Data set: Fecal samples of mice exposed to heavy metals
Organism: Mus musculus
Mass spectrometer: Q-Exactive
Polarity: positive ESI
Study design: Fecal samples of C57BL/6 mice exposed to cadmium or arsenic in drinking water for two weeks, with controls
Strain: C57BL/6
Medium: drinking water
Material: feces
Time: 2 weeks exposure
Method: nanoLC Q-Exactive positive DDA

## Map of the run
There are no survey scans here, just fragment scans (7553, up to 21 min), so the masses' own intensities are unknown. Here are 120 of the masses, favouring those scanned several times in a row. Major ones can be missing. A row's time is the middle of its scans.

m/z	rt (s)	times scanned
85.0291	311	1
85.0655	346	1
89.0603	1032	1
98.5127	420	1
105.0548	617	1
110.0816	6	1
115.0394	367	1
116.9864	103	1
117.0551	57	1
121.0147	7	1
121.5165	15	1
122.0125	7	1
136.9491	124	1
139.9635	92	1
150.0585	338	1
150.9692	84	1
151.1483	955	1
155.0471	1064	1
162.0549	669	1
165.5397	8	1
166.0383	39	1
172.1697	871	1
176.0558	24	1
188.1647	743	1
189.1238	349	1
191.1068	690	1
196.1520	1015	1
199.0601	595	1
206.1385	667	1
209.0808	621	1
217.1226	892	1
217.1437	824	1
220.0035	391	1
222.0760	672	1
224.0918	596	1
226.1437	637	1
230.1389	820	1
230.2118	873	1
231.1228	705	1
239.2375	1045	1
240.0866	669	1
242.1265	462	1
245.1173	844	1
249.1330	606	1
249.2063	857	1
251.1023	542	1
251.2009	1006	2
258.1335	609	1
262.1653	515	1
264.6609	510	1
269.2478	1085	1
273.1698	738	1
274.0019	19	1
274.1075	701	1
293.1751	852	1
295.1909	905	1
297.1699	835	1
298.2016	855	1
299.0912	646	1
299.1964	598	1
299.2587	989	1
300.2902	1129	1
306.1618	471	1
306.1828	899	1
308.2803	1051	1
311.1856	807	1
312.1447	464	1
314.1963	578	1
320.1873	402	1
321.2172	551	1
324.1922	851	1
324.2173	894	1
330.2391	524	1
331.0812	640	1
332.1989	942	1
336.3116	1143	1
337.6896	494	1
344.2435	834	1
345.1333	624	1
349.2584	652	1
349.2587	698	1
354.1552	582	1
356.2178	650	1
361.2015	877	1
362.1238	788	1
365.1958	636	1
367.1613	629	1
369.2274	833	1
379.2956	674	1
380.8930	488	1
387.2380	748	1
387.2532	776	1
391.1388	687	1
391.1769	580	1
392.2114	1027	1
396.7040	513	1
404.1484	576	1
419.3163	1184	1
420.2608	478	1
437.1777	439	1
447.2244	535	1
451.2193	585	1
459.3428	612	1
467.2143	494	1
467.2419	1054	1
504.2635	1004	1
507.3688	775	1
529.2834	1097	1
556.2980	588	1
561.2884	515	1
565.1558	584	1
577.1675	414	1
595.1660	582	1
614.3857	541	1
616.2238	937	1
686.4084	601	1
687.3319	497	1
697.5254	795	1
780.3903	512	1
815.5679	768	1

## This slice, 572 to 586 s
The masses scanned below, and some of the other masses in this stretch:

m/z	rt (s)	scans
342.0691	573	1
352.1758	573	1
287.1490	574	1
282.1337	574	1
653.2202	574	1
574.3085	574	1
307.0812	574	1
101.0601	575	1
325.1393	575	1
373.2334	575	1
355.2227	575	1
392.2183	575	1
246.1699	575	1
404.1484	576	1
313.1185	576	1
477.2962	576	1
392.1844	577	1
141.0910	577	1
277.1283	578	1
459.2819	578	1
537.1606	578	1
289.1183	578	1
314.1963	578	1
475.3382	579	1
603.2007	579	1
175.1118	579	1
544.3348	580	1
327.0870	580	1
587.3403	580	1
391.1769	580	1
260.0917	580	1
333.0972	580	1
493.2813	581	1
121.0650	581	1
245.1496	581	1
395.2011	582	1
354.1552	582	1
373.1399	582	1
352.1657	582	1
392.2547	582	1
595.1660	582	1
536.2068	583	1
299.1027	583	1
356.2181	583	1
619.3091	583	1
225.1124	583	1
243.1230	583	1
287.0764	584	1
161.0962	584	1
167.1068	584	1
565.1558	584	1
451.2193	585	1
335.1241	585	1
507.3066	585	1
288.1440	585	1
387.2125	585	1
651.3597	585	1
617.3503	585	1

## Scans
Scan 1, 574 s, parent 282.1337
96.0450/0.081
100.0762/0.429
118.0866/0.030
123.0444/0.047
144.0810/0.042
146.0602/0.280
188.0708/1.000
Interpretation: Tentative composition C14H20NO5+. (p = 0.77).
Peak formulas, by exact mass:
  m/z 188.0708 C11H10NO2+
  m/z 146.0602 C9H8NO+
  m/z 144.0810 C10H10N+
  m/z 123.0444 C7H7O2+
  m/z 100.0762 C5H10NO+
  m/z 96.0450 C5H6NO+

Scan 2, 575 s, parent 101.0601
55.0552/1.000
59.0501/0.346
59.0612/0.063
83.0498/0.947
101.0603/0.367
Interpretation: C5H9O2+; most likely C5H8O2 as [M+H]+. No structure assigned. (p = 0.96). Likely class: Lactones.
Peak formulas, by exact mass:
  m/z 101.0603 C5H9O2+ precursor
  m/z 83.0498 C5H7O+
  m/z 59.0501 C3H7O+
  m/z 55.0552 C4H7+
Chance of each structure for C5H8O2 [M+H]+:
  5-valerolactone, O=C1CCCCO1 0.24
  pent-2-enoic acid, CCC=CC(=O)O 0.09
  4-ethyloxetan-2-one, CCC1CC(=O)O1 0.05
  none of these 0.62

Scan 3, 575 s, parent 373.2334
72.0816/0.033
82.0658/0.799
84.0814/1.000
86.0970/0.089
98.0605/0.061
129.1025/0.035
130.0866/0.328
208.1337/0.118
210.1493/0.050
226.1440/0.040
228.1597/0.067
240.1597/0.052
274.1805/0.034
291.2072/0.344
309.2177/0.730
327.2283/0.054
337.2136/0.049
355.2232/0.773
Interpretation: C18H33N2O6+; most likely C18H32N2O6 as [M+H]+. No structure assigned. (p = 0.94). Likely class: Carboxylic acids and derivatives.
Peak formulas, by exact mass:
  m/z 355.2232 C18H31N2O5+
  m/z 337.2136 C18H29N2O4+
  m/z 327.2283 C17H31N2O4+
  m/z 309.2177 C17H29N2O3+
  m/z 291.2072 C17H27N2O2+
  m/z 240.1597 C13H22NO3+
  m/z 228.1597 C12H22NO3+
  m/z 226.1440 C12H20NO3+
  m/z 210.1493 C12H20NO2+
  m/z 208.1337 C12H18NO2+
  m/z 130.0866 C6H12NO2+
  m/z 98.0605 C5H8NO+
  m/z 86.0970 C5H12N+
  m/z 84.0814 C5H10N+
  m/z 82.0658 C5H8N+

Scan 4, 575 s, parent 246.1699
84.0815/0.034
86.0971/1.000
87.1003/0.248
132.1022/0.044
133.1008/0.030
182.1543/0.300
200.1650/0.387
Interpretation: Composition C12H24NO4+; not identified further. (p = 1.00).
Peak formulas, by exact mass:
  m/z 200.1650 C11H22NO2+
  m/z 182.1543 C11H20NO+
  m/z 132.1022 C6H14NO2+
  m/z 86.0971 C5H12N+

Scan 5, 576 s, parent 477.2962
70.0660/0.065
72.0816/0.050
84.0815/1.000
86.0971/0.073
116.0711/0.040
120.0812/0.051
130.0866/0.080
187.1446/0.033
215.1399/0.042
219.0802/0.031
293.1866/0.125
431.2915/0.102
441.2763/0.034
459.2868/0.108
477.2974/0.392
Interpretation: Composition C26H41N2O6+; not identified further. (p = 0.99).
Peak formulas, by exact mass:
  m/z 477.2974 C26H41N2O6+ precursor
  m/z 459.2868 C26H39N2O5+
  m/z 431.2915 C25H39N2O4+
  m/z 293.1866 C16H25N2O3+
  m/z 215.1399 C10H19N2O3+
  m/z 130.0866 C6H12NO2+
  m/z 120.0812 C8H10N+
  m/z 116.0711 C5H10NO2+
  m/z 86.0971 C5H12N+
  m/z 84.0815 C5H10N+
  m/z 72.0816 C4H10N+
  m/z 70.0660 C4H8N+
Chance of each structure:
  CCCCCC(O)C=CC1=C(CC=CCCCC(=O)O)C(C)(O)N(CCCCC(N)C(=O)O)C1=O as [M+H-H2O]+ 0.08
  CCCCCC(=O)C=CC1=C(CC=CCCCC(=O)O)C(C)N(CCCCC(N)C(=O)O)C1=O as [M+H]+ (in silico) 0.04
  none of these 0.88

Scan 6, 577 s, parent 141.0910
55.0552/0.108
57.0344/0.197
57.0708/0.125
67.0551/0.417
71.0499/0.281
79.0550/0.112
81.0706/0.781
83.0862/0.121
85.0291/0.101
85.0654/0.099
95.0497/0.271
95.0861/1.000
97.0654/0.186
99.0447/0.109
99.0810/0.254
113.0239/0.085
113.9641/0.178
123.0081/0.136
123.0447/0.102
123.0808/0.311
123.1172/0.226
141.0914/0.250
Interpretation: C8H13O2+; most likely C8H12O2 as [M+H]+. No structure assigned. (p = 0.81).
Peak formulas, by exact mass:
  m/z 141.0914 C8H13O2+ precursor
  m/z 123.0808 C8H11O+
  m/z 99.0810 C6H11O+
  m/z 99.0447 C5H7O2+
  m/z 97.0654 C6H9O+
  m/z 95.0861 C7H11+
  m/z 95.0497 C6H7O+
  m/z 85.0654 C5H9O+
  m/z 85.0291 C4H5O2+
  m/z 83.0862 C6H11+
  m/z 81.0706 C6H9+
  m/z 79.0550 C6H7+
  m/z 71.0499 C4H7O+
  m/z 67.0551 C5H7+
  m/z 57.0708 C4H9+
  m/z 57.0344 C3H5O+
  m/z 55.0552 C4H7+

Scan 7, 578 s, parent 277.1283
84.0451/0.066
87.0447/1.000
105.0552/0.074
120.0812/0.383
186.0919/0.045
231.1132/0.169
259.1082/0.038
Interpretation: Small ions: 120.0812 C8H10N+, 105.0552 C4H9O3+, 87.0447 C4H7O2+, 84.0451 C4H6NO+. Often a marker: 120.0812 (phenylalanine immonium); isomers are possible. Formula: undetermined. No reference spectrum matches.

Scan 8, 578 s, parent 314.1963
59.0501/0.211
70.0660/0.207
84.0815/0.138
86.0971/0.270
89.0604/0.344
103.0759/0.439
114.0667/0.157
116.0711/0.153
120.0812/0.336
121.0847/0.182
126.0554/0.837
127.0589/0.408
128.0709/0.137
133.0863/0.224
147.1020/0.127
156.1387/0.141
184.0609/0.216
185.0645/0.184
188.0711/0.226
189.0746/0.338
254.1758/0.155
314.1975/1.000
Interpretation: Tentative composition C16H28NO5+. A better scan would help confirm this. (p = 0.70).
Peak formulas, by exact mass:
  m/z 314.1975 C16H28NO5+ precursor
  m/z 254.1758 C14H24NO3+
  m/z 184.0609 C8H10NO4+
  m/z 156.1387 C9H18NO+
  m/z 147.1020 C7H15O3+
  m/z 133.0863 C6H13O3+
  m/z 128.0709 C6H10NO2+
  m/z 126.0554 C6H8NO2+
  m/z 120.0812 C8H10N+
  m/z 116.0711 C5H10NO2+
  m/z 103.0759 C5H11O2+
  m/z 89.0604 C4H9O2+
  m/z 86.0971 C5H12N+
  m/z 84.0815 C5H10N+
  m/z 70.0660 C4H8N+
  m/z 59.0501 C3H7O+

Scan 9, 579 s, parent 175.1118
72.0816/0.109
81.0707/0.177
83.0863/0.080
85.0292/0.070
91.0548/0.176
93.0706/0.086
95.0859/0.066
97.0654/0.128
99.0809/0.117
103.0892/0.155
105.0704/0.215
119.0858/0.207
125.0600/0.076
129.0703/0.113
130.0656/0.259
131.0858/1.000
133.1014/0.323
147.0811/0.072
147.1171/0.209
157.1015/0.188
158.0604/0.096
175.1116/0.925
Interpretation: Composition C12H15O+; not identified further. (p = 1.00).
Peak formulas, by exact mass:
  m/z 175.1116 C12H15O+ precursor
  m/z 157.1015 C12H13+
  m/z 147.1171 C11H15+
  m/z 147.0811 C10H11O+
  m/z 133.1014 C10H13+
  m/z 131.0858 C10H11+
  m/z 129.0703 C10H9+
  m/z 119.0858 C9H11+
  m/z 105.0704 C8H9+
  m/z 99.0809 C6H11O+
  m/z 97.0654 C6H9O+
  m/z 95.0859 C7H11+
  m/z 93.0706 C7H9+
  m/z 91.0548 C7H7+
  m/z 83.0863 C6H11+
  m/z 81.0707 C6H9+

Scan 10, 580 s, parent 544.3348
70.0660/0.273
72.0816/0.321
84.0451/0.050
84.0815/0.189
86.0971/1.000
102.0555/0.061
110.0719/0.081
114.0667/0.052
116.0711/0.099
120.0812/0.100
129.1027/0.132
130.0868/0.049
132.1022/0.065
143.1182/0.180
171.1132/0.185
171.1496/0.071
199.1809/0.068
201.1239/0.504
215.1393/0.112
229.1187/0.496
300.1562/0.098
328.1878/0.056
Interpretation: Tentative composition C25H46N5O8+. (p = 0.69).
Peak formulas, by exact mass:
  m/z 328.1878 C15H26N3O5+
  m/z 300.1562 C13H22N3O5+
  m/z 229.1187 C10H17N2O4+
  m/z 215.1393 C10H19N2O3+
  m/z 201.1239 C9H17N2O3+
  m/z 199.1809 C11H23N2O+
  m/z 171.1496 C9H19N2O+
  m/z 171.1132 C8H15N2O2+
  m/z 143.1182 C7H15N2O+
  m/z 132.1022 C6H14NO2+
  m/z 130.0868 C6H12NO2+
  m/z 129.1027 C6H13N2O+
  m/z 120.0812 C8H10N+
  m/z 116.0711 C5H10NO2+
  m/z 114.0667 C4H8N3O+
  m/z 110.0719 C5H8N3+
  m/z 102.0555 C4H8NO2+
  m/z 86.0971 C5H12N+
  m/z 84.0815 C5H10N+
  m/z 84.0451 C4H6NO+
  m/z 72.0816 C4H10N+
  m/z 70.0660 C4H8N+

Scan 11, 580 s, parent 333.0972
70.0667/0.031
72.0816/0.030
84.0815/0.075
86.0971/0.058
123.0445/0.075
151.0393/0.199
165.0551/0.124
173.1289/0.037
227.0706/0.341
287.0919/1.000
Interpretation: C17H17O7+; most likely C17H16O7 as [M+H]+. No structure assigned. (p = 0.81).
Peak formulas, by exact mass:
  m/z 287.0919 C16H15O5+
  m/z 227.0706 C14H11O3+
  m/z 165.0551 C9H9O3+
  m/z 151.0393 C8H7O3+
  m/z 123.0445 C7H7O2+
Chance of each structure for C17H16O7 [M+H]+:
  O=C(CCc1ccc(O)c(O)c1)OC(C(=O)O)c1ccc(O)cc1 0.21
  none of these 0.79

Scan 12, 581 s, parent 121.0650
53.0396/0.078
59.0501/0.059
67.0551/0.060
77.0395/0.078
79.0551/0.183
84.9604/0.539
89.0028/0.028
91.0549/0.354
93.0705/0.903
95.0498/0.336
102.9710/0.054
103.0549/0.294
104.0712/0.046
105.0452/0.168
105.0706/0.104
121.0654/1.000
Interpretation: Composition C8H9O+; not identified further. (p = 1.00).
Peak formulas, by exact mass:
  m/z 121.0654 C8H9O+ precursor
  m/z 103.0549 C8H7+
  m/z 95.0498 C6H7O+
  m/z 93.0705 C7H9+
  m/z 91.0549 C7H7+
  m/z 79.0551 C6H7+
  m/z 77.0395 C6H5+
  m/z 67.0551 C5H7+
  m/z 53.0396 C4H5+

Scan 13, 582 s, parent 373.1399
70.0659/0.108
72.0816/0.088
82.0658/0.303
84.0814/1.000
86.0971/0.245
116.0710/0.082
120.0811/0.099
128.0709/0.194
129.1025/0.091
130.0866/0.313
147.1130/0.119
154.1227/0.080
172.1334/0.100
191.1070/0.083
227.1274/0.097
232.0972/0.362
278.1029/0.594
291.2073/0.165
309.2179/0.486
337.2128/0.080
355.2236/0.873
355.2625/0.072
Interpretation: Small ions: 147.1130 C6H15N2O2+, 120.0811 C8H10N+, 116.0710 C5H10NO2+, 86.0971 C5H12N+, 84.0814 C5H10N+, 82.0658 C5H8N+, 72.0816 C4H10N+, 70.0659 C4H8N+. Often a marker: 86.0971 (leucine or isoleucine immonium), 84.0814 (lysine or pipecolate immonium); isomers are possible. Formula: undetermined. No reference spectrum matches.

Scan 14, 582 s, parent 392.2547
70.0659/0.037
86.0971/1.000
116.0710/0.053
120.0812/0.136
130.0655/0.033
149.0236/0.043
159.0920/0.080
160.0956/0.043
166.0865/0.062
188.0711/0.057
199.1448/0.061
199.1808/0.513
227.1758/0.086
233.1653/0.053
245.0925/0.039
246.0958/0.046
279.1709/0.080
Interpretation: [M+H]+ of C21H33N3O4; a weak lead is Leu-Leu-Phe, CC(C)CC(N)C(=O)NC(CC(C)C)C(=O)NC(Cc1ccccc1)C(=O)O or something close to it. (p = 0.52). Likely class: Polypeptides.
Peak formulas, by exact mass:
  m/z 279.1709 C15H23N2O3+
  m/z 233.1653 C14H21N2O+
  m/z 227.1758 C12H23N2O2+
  m/z 199.1808 C11H23N2O+
  m/z 199.1448 C10H19N2O2+
  m/z 188.0711 C11H10NO2+
  m/z 166.0865 C9H12NO2+
  m/z 159.0920 C10H11N2+
  m/z 149.0236 C8H5O3+
  m/z 120.0812 C8H10N+
  m/z 116.0710 C5H10NO2+
  m/z 86.0971 C5H12N+
Chance of each structure for C21H33N3O4 [M+H]+:
  Leu-Leu-Phe, CC(C)CC(N)C(=O)NC(CC(C)C)C(=O)NC(Cc1ccccc1)C(=O)O 0.11
  Ile-Leu-Phe, CCC(C)C(N)C(=O)NC(CC(C)C)C(=O)NC(Cc1ccccc1)C(=O)O 0.05
  Leu-Ile-Phe, CCC(C)C(NC(=O)C(N)CC(C)C)C(=O)NC(Cc1ccccc1)C(=O)O 0.05
  Ile-Ile-Phe, CCC(C)C(N)C(=O)NC(C(=O)NC(Cc1ccccc1)C(=O)O)C(C)CC 0.04
  none of these 0.75

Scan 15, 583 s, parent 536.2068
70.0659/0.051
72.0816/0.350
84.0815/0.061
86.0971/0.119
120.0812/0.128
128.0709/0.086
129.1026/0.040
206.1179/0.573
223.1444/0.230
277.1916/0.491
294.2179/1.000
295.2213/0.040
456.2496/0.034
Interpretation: C25H34N3O8S+; most likely C25H33N3O8S as [M+H]+. No structure assigned. (p = 0.82).
Peak formulas, by exact mass:
  m/z 294.2179 C16H28N3O2+
  m/z 277.1916 C16H25N2O2+
  m/z 223.1444 C12H19N2O2+
  m/z 206.1179 C12H16NO2+
  m/z 128.0709 C6H10NO2+
  m/z 120.0812 C8H10N+
  m/z 86.0971 C5H12N+
  m/z 84.0815 C5H10N+
  m/z 72.0816 C4H10N+
  m/z 70.0659 C4H8N+

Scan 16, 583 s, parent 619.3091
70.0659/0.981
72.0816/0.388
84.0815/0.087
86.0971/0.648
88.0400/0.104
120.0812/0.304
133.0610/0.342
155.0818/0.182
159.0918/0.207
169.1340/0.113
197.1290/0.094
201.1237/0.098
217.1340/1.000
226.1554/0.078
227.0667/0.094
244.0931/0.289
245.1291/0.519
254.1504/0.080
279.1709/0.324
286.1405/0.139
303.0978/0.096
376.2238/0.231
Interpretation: Tentative composition C29H43N6O9+. (p = 0.69).
Peak formulas, by exact mass:
  m/z 376.2238 C20H30N3O4+
  m/z 286.1405 C12H20N3O5+
  m/z 279.1709 C15H23N2O3+
  m/z 254.1504 C12H20N3O3+
  m/z 245.1291 C14H17N2O2+
  m/z 244.0931 C9H14N3O5+
  m/z 227.0667 C9H11N2O5+
  m/z 226.1554 C11H20N3O2+
  m/z 217.1340 C13H17N2O+
  m/z 201.1237 C9H17N2O3+
  m/z 197.1290 C10H17N2O2+
  m/z 169.1340 C9H17N2O+
  m/z 159.0918 C10H11N2+
  m/z 155.0818 C7H11N2O2+
  m/z 133.0610 C4H9N2O3+
  m/z 120.0812 C8H10N+
  m/z 88.0400 C3H6NO2+
  m/z 86.0971 C5H12N+
  m/z 84.0815 C5H10N+
  m/z 72.0816 C4H10N+
  m/z 70.0659 C4H8N+

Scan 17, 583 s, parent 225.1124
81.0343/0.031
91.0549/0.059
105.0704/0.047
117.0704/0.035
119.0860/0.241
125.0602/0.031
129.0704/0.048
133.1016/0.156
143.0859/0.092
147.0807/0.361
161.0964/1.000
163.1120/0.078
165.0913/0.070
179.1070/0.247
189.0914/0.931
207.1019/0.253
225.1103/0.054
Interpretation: C12H17O4+; most likely C12H16O4 as [M+H]+. No structure assigned. (p = 0.75).
Peak formulas, by exact mass:
  m/z 207.1019 C12H15O3+
  m/z 189.0914 C12H13O2+
  m/z 179.1070 C11H15O2+
  m/z 165.0913 C10H13O2+
  m/z 163.1120 C11H15O+
  m/z 161.0964 C11H13O+
  m/z 147.0807 C10H11O+
  m/z 143.0859 C11H11+
  m/z 133.1016 C10H13+
  m/z 129.0704 C10H9+
  m/z 119.0860 C9H11+
  m/z 105.0704 C8H9+
  m/z 91.0549 C7H7+

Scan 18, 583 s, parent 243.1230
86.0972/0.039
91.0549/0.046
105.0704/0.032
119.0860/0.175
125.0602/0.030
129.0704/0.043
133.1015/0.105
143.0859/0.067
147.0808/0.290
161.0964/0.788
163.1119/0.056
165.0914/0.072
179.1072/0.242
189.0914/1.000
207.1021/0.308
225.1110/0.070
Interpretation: C12H19O5+; most likely C12H18O5 as [M+H]+. No structure assigned. (p = 0.87).
Peak formulas, by exact mass:
  m/z 207.1021 C12H15O3+
  m/z 189.0914 C12H13O2+
  m/z 179.1072 C11H15O2+
  m/z 165.0914 C10H13O2+
  m/z 163.1119 C11H15O+
  m/z 161.0964 C11H13O+
  m/z 147.0808 C10H11O+
  m/z 143.0859 C11H11+
  m/z 133.1015 C10H13+
  m/z 129.0704 C10H9+
  m/z 119.0860 C9H11+
  m/z 91.0549 C7H7+

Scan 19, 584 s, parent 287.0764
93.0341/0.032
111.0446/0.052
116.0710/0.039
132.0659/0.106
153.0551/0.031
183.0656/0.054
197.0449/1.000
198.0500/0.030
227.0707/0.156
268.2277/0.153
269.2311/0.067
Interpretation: C12H15O8+; most likely C12H14O8 as [M+H]+. No structure assigned. (p = 0.77).
Peak formulas, by exact mass:
  m/z 197.0449 C9H9O5+
  m/z 183.0656 C9H11O4+
  m/z 111.0446 C6H7O2+

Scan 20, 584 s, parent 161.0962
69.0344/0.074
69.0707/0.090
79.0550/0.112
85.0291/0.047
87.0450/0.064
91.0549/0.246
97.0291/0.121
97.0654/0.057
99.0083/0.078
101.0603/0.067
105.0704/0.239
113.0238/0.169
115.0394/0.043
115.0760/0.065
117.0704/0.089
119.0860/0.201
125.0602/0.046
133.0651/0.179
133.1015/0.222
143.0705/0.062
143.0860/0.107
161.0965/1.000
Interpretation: Composition C11H13O+; not identified further. (p = 0.97).
Peak formulas, by exact mass:
  m/z 161.0965 C11H13O+ precursor
  m/z 143.0860 C11H11+
  m/z 133.1015 C10H13+
  m/z 133.0651 C9H9O+
  m/z 119.0860 C9H11+
  m/z 117.0704 C9H9+
  m/z 105.0704 C8H9+
  m/z 97.0654 C6H9O+
  m/z 91.0549 C7H7+
  m/z 79.0550 C6H7+
  m/z 69.0707 C5H9+
  m/z 69.0344 C4H5O+

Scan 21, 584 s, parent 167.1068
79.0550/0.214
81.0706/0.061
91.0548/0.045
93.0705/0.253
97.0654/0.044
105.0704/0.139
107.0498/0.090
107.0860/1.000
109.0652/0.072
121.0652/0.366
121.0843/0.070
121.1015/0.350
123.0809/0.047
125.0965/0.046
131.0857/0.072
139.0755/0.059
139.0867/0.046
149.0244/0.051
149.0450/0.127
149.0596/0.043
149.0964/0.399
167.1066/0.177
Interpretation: C10H15O2+; most likely C10H14O2 as [M+H]+. No structure assigned. (p = 0.78).
Peak formulas, by exact mass:
  m/z 167.1066 C10H15O2+ precursor
  m/z 149.0964 C10H13O+
  m/z 139.0755 C8H11O2+
  m/z 131.0857 C10H11+
  m/z 125.0965 C8H13O+
  m/z 123.0809 C8H11O+
  m/z 121.1015 C9H13+
  m/z 121.0652 C8H9O+
  m/z 109.0652 C7H9O+
  m/z 107.0860 C8H11+
  m/z 107.0498 C7H7O+
  m/z 105.0704 C8H9+
  m/z 97.0654 C6H9O+
  m/z 93.0705 C7H9+
  m/z 91.0548 C7H7+
  m/z 81.0706 C6H9+
  m/z 79.0550 C6H7+

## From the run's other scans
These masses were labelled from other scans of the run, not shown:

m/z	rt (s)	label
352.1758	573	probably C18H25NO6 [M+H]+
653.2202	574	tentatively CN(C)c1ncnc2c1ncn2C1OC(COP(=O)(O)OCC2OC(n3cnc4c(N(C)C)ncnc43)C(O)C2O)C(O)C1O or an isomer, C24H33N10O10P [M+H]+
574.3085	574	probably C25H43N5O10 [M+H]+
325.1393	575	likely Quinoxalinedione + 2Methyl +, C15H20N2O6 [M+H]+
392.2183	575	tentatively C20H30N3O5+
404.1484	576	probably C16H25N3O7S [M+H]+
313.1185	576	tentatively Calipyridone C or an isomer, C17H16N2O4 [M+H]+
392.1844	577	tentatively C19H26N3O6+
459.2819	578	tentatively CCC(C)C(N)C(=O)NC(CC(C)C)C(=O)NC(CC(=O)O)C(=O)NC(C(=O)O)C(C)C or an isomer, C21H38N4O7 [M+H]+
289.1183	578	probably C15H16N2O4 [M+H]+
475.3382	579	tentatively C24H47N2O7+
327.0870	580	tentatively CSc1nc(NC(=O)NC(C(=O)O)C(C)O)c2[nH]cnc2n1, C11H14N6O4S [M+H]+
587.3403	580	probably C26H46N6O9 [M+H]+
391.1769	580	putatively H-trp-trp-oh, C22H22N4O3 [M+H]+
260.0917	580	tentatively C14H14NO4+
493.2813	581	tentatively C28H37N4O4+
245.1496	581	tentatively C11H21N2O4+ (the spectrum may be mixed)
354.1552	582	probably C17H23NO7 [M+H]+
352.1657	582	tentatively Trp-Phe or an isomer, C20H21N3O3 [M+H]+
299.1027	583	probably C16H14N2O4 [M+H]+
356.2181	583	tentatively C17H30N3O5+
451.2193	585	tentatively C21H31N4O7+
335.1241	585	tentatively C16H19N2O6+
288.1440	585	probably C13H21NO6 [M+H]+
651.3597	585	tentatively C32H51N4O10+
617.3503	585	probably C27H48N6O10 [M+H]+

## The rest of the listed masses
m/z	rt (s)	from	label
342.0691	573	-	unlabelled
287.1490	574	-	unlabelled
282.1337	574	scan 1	tentatively C14H20NO5+
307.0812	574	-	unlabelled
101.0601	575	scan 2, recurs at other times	probably C5H8O2 [M+H]+ (perhaps background, or a peak's tail)
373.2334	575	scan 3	probably C18H32N2O6 [M+H]+
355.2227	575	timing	probably [M+H-H2O]+ of the molecule that gives 373.2334 (C18H32N2O6)
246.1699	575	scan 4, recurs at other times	C12H24NO4+ (perhaps background, or a peak's tail)
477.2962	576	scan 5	C26H41N2O6+
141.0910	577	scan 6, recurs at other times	probably C8H12O2 [M+H]+ (perhaps background, or a peak's tail)
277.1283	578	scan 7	unlabelled
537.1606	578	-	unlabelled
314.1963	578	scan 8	tentatively C16H28NO5+
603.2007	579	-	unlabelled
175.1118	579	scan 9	C12H15O+
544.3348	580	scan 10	tentatively C25H46N5O8+
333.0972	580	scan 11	probably C17H16O7 [M+H]+
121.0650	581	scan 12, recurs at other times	C8H9O+ (perhaps background, or a peak's tail)
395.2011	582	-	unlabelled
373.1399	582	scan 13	unlabelled
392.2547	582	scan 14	tentatively Leu-Leu-Phe or an isomer, C21H33N3O4 [M+H]+
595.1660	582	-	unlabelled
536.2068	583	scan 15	probably C25H33N3O8S [M+H]+
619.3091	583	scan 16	tentatively C29H43N6O9+
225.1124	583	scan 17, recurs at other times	probably C12H16O4 [M+H]+ (perhaps background, or a peak's tail)
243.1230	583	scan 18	probably C12H18O5 [M+H]+
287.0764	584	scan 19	probably C12H14O8 [M+H]+
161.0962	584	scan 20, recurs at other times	C11H13O+ (perhaps background, or a peak's tail)
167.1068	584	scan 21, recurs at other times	probably C10H14O2 [M+H]+ (perhaps background, or a peak's tail)
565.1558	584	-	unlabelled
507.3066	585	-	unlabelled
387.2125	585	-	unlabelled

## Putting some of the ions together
- At 575 s, 2 masses probably come from one molecule, C18H32N2O6: 373.2334 [M+H]+ and 355.2227 [M+H-H2O]+.